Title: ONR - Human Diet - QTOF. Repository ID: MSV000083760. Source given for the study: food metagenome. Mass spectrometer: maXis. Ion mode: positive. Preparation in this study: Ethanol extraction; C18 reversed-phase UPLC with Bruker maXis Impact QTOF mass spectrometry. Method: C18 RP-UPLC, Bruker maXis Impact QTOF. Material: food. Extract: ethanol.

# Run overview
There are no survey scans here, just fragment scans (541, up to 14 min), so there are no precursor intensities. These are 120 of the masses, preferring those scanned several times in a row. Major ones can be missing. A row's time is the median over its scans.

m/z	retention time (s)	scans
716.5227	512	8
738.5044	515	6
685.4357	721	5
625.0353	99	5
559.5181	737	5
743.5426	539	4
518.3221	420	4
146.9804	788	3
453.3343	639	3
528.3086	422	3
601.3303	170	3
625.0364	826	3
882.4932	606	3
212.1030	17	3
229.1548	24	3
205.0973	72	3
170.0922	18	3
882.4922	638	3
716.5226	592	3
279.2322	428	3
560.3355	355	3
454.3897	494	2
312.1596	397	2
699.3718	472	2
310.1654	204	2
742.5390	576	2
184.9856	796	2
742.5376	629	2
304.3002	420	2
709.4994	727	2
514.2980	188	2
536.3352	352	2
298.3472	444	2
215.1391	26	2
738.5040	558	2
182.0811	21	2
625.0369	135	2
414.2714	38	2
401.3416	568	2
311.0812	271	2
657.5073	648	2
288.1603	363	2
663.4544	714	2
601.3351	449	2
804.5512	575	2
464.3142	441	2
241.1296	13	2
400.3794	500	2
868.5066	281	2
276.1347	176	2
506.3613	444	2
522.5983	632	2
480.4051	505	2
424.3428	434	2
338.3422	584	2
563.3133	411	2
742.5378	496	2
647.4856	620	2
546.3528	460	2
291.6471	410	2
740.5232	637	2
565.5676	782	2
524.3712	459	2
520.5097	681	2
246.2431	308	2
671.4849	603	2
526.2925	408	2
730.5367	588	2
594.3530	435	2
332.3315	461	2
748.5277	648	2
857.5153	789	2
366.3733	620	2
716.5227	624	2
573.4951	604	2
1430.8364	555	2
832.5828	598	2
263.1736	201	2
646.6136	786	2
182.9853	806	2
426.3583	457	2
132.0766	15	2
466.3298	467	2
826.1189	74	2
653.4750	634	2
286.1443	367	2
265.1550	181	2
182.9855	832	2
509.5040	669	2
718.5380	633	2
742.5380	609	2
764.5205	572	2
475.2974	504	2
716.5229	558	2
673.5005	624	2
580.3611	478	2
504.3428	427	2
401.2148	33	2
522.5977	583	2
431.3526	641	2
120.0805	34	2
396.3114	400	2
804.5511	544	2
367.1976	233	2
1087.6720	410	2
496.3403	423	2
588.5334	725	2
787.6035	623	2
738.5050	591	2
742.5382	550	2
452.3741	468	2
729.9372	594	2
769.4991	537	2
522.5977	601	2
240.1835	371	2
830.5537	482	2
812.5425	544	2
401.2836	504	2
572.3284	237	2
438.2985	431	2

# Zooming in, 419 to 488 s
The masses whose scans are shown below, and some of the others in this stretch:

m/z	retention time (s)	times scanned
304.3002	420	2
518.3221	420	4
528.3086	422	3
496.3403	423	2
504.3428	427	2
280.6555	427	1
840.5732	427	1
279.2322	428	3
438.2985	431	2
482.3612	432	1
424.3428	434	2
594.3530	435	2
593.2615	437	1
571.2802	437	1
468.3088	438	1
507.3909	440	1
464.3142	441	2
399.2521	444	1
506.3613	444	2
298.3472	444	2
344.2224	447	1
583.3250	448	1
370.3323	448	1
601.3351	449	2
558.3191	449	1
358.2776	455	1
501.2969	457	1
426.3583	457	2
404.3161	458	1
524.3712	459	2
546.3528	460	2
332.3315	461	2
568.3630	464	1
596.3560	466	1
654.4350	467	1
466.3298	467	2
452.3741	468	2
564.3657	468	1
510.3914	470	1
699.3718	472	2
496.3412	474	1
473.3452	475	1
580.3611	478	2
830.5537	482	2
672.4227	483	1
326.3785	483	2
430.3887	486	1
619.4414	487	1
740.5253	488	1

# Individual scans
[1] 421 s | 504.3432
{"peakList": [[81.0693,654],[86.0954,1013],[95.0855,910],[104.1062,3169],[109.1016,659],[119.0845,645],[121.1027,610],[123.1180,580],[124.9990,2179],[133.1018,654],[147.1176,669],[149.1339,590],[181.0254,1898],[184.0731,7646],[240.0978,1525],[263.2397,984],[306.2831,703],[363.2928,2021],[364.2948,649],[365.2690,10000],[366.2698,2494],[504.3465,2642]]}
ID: The ion is C24H52NNaO6P+. This scan alone may not settle the call.

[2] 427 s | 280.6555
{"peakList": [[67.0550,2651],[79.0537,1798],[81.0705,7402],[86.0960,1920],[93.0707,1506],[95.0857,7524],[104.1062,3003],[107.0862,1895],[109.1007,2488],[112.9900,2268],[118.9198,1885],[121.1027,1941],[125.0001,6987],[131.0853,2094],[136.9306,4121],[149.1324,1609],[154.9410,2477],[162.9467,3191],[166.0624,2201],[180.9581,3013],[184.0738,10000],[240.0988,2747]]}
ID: Reads as inorganic or metal-containing ion. This scan alone may not settle the call. (p = 0.78)

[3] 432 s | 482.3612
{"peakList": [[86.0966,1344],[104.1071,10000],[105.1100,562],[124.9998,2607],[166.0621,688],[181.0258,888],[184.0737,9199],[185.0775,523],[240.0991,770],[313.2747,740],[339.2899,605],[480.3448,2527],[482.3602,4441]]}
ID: C24H52NO6P, [M+H]+: LPC O-16:0 or an isomer (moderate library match).
Peak assignments:
- 482.3602 precursor
- 166.0621 C5H13NO3P+
- 124.9998 C2H6O4P+
- 104.1071 C5H14NO+
- 86.0966 C5H12N+

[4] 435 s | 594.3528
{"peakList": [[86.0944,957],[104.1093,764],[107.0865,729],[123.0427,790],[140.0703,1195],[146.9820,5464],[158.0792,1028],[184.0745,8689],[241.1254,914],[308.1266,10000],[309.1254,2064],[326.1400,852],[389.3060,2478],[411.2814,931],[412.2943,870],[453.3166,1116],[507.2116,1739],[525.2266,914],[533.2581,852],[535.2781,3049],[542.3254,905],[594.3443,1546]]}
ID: Ion C30H54NNaO7P+, likely [M+Na]+ of C30H54NO7P; structure open. (p = 0.76). Likely class: Glycerophospholipids.
Peak assignments:
- 542.3254 C28H49NO7P+
- 535.2781 C27H45NaO7P+
- 412.2943 C21H44NNaO3P+
- 389.3060 C25H41O3+
- 158.0792 C5H13NNaO3+
- 146.9820 C2H5NaO4P+
- 140.0703 C7H10NO2+
- 107.0865 C8H11+

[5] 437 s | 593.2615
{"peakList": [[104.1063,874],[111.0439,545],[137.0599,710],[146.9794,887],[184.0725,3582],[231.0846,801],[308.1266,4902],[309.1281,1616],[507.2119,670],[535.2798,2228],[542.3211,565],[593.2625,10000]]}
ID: Fragments with one fitting formula: 137.0599 C8H9O2+, 111.0439 C6H7O2+.

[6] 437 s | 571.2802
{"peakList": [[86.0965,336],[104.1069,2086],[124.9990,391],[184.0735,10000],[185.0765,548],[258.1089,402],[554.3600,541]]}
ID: Fragments with one fitting formula: 104.1069 C5H14NO+. Possible markers: 104.1069 (choline). Tentative formulas, best first: C34H39N2O6+ 0.14.

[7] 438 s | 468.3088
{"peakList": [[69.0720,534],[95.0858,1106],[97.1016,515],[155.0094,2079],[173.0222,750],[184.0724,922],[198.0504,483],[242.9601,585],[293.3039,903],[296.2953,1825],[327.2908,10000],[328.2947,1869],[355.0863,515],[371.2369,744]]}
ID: The ion is C22H47NO7P+. This scan alone may not settle the call.

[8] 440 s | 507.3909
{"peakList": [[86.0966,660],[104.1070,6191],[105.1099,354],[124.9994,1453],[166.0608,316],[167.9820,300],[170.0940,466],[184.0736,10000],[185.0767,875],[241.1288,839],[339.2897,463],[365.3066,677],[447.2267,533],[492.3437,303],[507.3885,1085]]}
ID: Fragments with one fitting formula: 104.1070 C5H14NO+, 86.0966 C5H12N+. Possible markers: 104.1070 (choline).

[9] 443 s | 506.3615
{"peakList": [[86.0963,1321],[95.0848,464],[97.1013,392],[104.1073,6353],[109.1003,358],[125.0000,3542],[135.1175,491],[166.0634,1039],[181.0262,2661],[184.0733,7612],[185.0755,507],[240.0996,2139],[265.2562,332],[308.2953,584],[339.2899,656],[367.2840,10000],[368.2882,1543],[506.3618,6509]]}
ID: The ion is C26H53NO6P+. (p = 1.00). Likely class: Glycerophospholipids.
Peak assignments:
- 506.3618 precursor
- 339.2899 C21H39O3+
- 308.2953 C20H38NO+
- 240.0996 C8H19NO5P+
- 181.0262 C5H10O5P+
- 166.0634 C5H13NO3P+
- 135.1175 C10H15+
- 125.0000 C2H6O4P+
- 104.1073 C5H14NO+
- 95.0848 C7H11+
- 86.0963 C5H12N+

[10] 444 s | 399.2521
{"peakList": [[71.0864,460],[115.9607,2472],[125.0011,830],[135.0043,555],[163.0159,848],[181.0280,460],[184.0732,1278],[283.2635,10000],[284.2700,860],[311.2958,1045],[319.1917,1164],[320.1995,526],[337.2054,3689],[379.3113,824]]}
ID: Ion formula probably C18H40O7P+. This scan alone may not settle the call. Some main peaks are unassigned, so the spectrum may be mixed.

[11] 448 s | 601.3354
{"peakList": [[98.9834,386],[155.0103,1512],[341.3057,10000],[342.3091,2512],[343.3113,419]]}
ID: Likely the lipid LPI 18:0 (C27H53O12P, [M+H]+). (p = 0.78).
Peak assignments:
- 341.3057 C21H41O3+
- 155.0103 C3H8O5P+

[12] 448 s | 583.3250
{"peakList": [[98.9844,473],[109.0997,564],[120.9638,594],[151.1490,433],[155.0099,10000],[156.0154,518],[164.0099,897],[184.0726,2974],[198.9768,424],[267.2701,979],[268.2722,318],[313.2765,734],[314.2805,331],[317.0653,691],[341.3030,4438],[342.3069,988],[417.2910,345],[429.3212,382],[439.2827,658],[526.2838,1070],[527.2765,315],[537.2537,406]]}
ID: Likely the lipid LPI 18:0 (C27H53O12P, [M+H-H2O]+). This scan alone may not settle the call. (p = 0.74).
Peak assignments:
- 439.2827 C21H44O7P+
- 155.0099 C3H8O5P+
- 151.1490 C11H19+
- 98.9844 H4O4P+

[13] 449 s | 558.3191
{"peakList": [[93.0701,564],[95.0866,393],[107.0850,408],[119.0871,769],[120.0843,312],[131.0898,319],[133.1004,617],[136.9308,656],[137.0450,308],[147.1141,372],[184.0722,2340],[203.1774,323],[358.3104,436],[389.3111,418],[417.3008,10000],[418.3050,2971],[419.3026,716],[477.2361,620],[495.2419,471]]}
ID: Ion formula probably C28H49NO8P+. This spectrum alone may not be enough to confirm it. (p = 0.70).
Peak assignments:
- 417.3008 C26H41O4+
- 358.3104 C24H40NO+
- 133.1004 C10H13+
- 107.0850 C8H11+
- 93.0701 C7H9+

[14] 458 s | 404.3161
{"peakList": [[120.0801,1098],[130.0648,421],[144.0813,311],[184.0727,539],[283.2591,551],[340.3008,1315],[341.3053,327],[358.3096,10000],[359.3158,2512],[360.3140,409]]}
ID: Ion C25H42NO3+, likely [M+H]+ of C25H41NO3; structure open. (p = 0.86).
Peak assignments:
- 358.3096 C24H40NO+
- 340.3008 C24H38N+
- 130.0648 C9H8N+
- 120.0801 C8H10N+

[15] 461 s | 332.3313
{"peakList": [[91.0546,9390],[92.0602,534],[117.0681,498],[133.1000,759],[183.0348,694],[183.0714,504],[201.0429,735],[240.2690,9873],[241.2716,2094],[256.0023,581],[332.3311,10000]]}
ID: [M]+ of C23H42N; probably Benzyl-dimethyl-tetradecylammonium, CCCCCCCCCCCCCC[N+](C)(C)Cc1ccccc1 or a near isomer. This scan alone may not settle the call. (p = 0.86).
Peak assignments:
- 332.3311 precursor
- 240.2690 C16H34N+
- 91.0546 C7H7+

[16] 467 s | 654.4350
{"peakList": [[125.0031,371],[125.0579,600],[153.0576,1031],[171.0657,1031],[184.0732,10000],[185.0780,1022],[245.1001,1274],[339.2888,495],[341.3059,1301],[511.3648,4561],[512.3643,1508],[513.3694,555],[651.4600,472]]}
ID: Ion formula probably C32H65NO10P+. (p = 0.64).
Peak assignments:
- 512.3643 C29H53O5P+•
- 511.3648 C29H51O7+
- 341.3059 C21H41O3+
- 339.2888 C21H39O3+
- 171.0657 C8H11O4+
- 153.0576 C11H7N+•

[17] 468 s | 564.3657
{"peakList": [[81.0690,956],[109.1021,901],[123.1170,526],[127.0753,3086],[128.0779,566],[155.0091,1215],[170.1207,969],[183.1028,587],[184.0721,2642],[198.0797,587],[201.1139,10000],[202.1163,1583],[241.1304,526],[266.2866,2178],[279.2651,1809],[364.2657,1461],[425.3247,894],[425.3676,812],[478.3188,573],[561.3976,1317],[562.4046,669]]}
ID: Fragments with one fitting formula: 127.0753 C7H11O2+, 123.1170 C9H15+.

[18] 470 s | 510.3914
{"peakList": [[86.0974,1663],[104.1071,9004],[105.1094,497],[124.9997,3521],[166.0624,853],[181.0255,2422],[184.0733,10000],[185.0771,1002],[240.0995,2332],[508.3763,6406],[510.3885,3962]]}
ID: Ion C26H57NO6P+, likely [M+H]+ of C26H56NO6P; structure open. (p = 0.98). Likely class: Glycerophospholipids.
Peak assignments:
- 510.3885 precursor
- 240.0995 C8H19NO5P+
- 181.0255 C5H10O5P+
- 166.0624 C5H13NO3P+
- 124.9997 C2H6O4P+
- 104.1071 C5H14NO+
- 86.0974 C5H12N+

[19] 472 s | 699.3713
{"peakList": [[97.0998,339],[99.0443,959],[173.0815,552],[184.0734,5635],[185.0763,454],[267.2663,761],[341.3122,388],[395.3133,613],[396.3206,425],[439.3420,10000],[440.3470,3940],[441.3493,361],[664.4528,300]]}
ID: Fragments with one fitting formula: 99.0443 C5H7O2+. Tentative formulas, best first: C41H49F2N4O4+ 0.47.

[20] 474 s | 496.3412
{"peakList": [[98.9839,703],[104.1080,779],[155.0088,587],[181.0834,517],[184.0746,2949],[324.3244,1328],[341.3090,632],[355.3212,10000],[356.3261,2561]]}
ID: The ion is C24H51NO7P+. (p = 0.95). Likely class: Glycerophospholipids. This scan alone may not settle the call.
Peak assignments:
- 355.3212 C22H43O3+
- 104.1080 C5H14NO+
- 98.9839 H4O4P+

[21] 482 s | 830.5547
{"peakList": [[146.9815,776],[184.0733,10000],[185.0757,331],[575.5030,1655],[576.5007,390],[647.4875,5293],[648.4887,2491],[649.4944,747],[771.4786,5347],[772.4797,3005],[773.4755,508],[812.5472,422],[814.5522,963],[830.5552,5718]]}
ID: Ion formula probably C42H82NNaO11P+. (p = 0.81).
Peak assignments:
- 830.5552 precursor
- 771.4786 C39H73NaO11P+
- 146.9815 C2H5NaO4P+

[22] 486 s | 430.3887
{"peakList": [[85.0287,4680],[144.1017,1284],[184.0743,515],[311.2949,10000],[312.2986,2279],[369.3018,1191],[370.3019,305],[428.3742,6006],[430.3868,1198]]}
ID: Ion formula probably C25H52NO4+. (p = 0.69).
Possible structures for C25H52NO4 [M]+ (probability):
- 21% bis(2-hydroxyethyl)-methyl-(2-octadecanoyloxyethyl)azanium, CCCCCCCCCCCCCCCCCC(=O)OCC[N+](C)(CCO)CCO
- 79% none of these
Peak assignments:
- 430.3868 precursor
- 311.2949 C20H39O2+
- 144.1017 C7H14NO2+
- 85.0287 C4H5O2+

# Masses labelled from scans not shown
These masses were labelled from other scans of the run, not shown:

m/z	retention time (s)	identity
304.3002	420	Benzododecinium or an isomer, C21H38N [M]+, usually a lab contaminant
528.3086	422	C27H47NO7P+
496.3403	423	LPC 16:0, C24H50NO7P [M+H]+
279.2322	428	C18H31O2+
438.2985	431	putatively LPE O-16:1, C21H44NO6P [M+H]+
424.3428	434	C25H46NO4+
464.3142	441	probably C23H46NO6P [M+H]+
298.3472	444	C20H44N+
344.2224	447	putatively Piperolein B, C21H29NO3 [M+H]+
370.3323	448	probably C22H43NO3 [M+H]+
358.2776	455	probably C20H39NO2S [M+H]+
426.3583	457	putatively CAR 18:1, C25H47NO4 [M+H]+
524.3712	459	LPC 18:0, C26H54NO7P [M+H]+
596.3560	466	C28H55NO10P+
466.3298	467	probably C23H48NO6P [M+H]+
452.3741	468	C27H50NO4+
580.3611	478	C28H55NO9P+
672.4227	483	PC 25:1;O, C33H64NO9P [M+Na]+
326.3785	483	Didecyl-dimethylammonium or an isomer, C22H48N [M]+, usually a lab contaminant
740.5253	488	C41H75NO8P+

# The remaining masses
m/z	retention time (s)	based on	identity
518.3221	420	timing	probably [M+Na]+ of the molecule that gives 496.3403 (LPC 16:0)
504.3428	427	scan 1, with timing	probably [M+Na]+ of the molecule that gives 482.3612 (tentatively LPC O-16:0 or an isomer)
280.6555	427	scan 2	probably an inorganic or metal-containing ion
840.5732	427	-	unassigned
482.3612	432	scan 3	tentatively LPC O-16:0 or an isomer, C24H52NO6P [M+H]+
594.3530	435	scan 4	probably C30H54NO7P [M+Na]+
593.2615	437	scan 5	unassigned
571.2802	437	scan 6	unassigned
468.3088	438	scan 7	probably C22H47NO7P+
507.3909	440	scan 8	unassigned
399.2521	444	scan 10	tentatively C18H40O7P+ (the spectrum may be mixed)
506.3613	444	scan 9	C26H53NO6P+
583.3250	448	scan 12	likely LPI 18:0, C27H53O12P [M+H-H2O]+
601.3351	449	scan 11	likely LPI 18:0, C27H53O12P [M+H]+
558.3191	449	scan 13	tentatively C28H49NO8P+
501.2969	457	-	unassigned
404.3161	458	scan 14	probably C25H41NO3 [M+H]+
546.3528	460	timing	probably [M+Na]+ of the molecule that gives 524.3712 (LPC 18:0)
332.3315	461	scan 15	likely Benzyl-dimethyl-tetradecylammonium or an isomer, C23H42N [M]+, usually a lab contaminant
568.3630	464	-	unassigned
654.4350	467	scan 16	tentatively C32H65NO10P+
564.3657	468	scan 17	unassigned
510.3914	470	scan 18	probably C26H56NO6P [M+H]+
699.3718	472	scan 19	unassigned
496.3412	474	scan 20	probably C24H51NO7P+
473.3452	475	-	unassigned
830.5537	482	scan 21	tentatively C42H82NNaO11P+
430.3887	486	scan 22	tentatively C25H52NO4+
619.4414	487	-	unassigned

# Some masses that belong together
- At 423 s, 2 masses probably come from one molecule, LPC 16:0 (C24H50NO7P): 496.3403 [M+H]+ and 518.3221 [M+Na]+.
- At 432 s, 2 masses probably come from one molecule, tentatively LPC O-16:0 or an isomer (C24H52NO6P): 482.3612 [M+H]+ and 504.3428 [M+Na]+.
- At 459 s, 2 masses probably come from one molecule, LPC 18:0 (C26H54NO7P): 524.3712 [M+H]+ and 546.3528 [M+Na]+.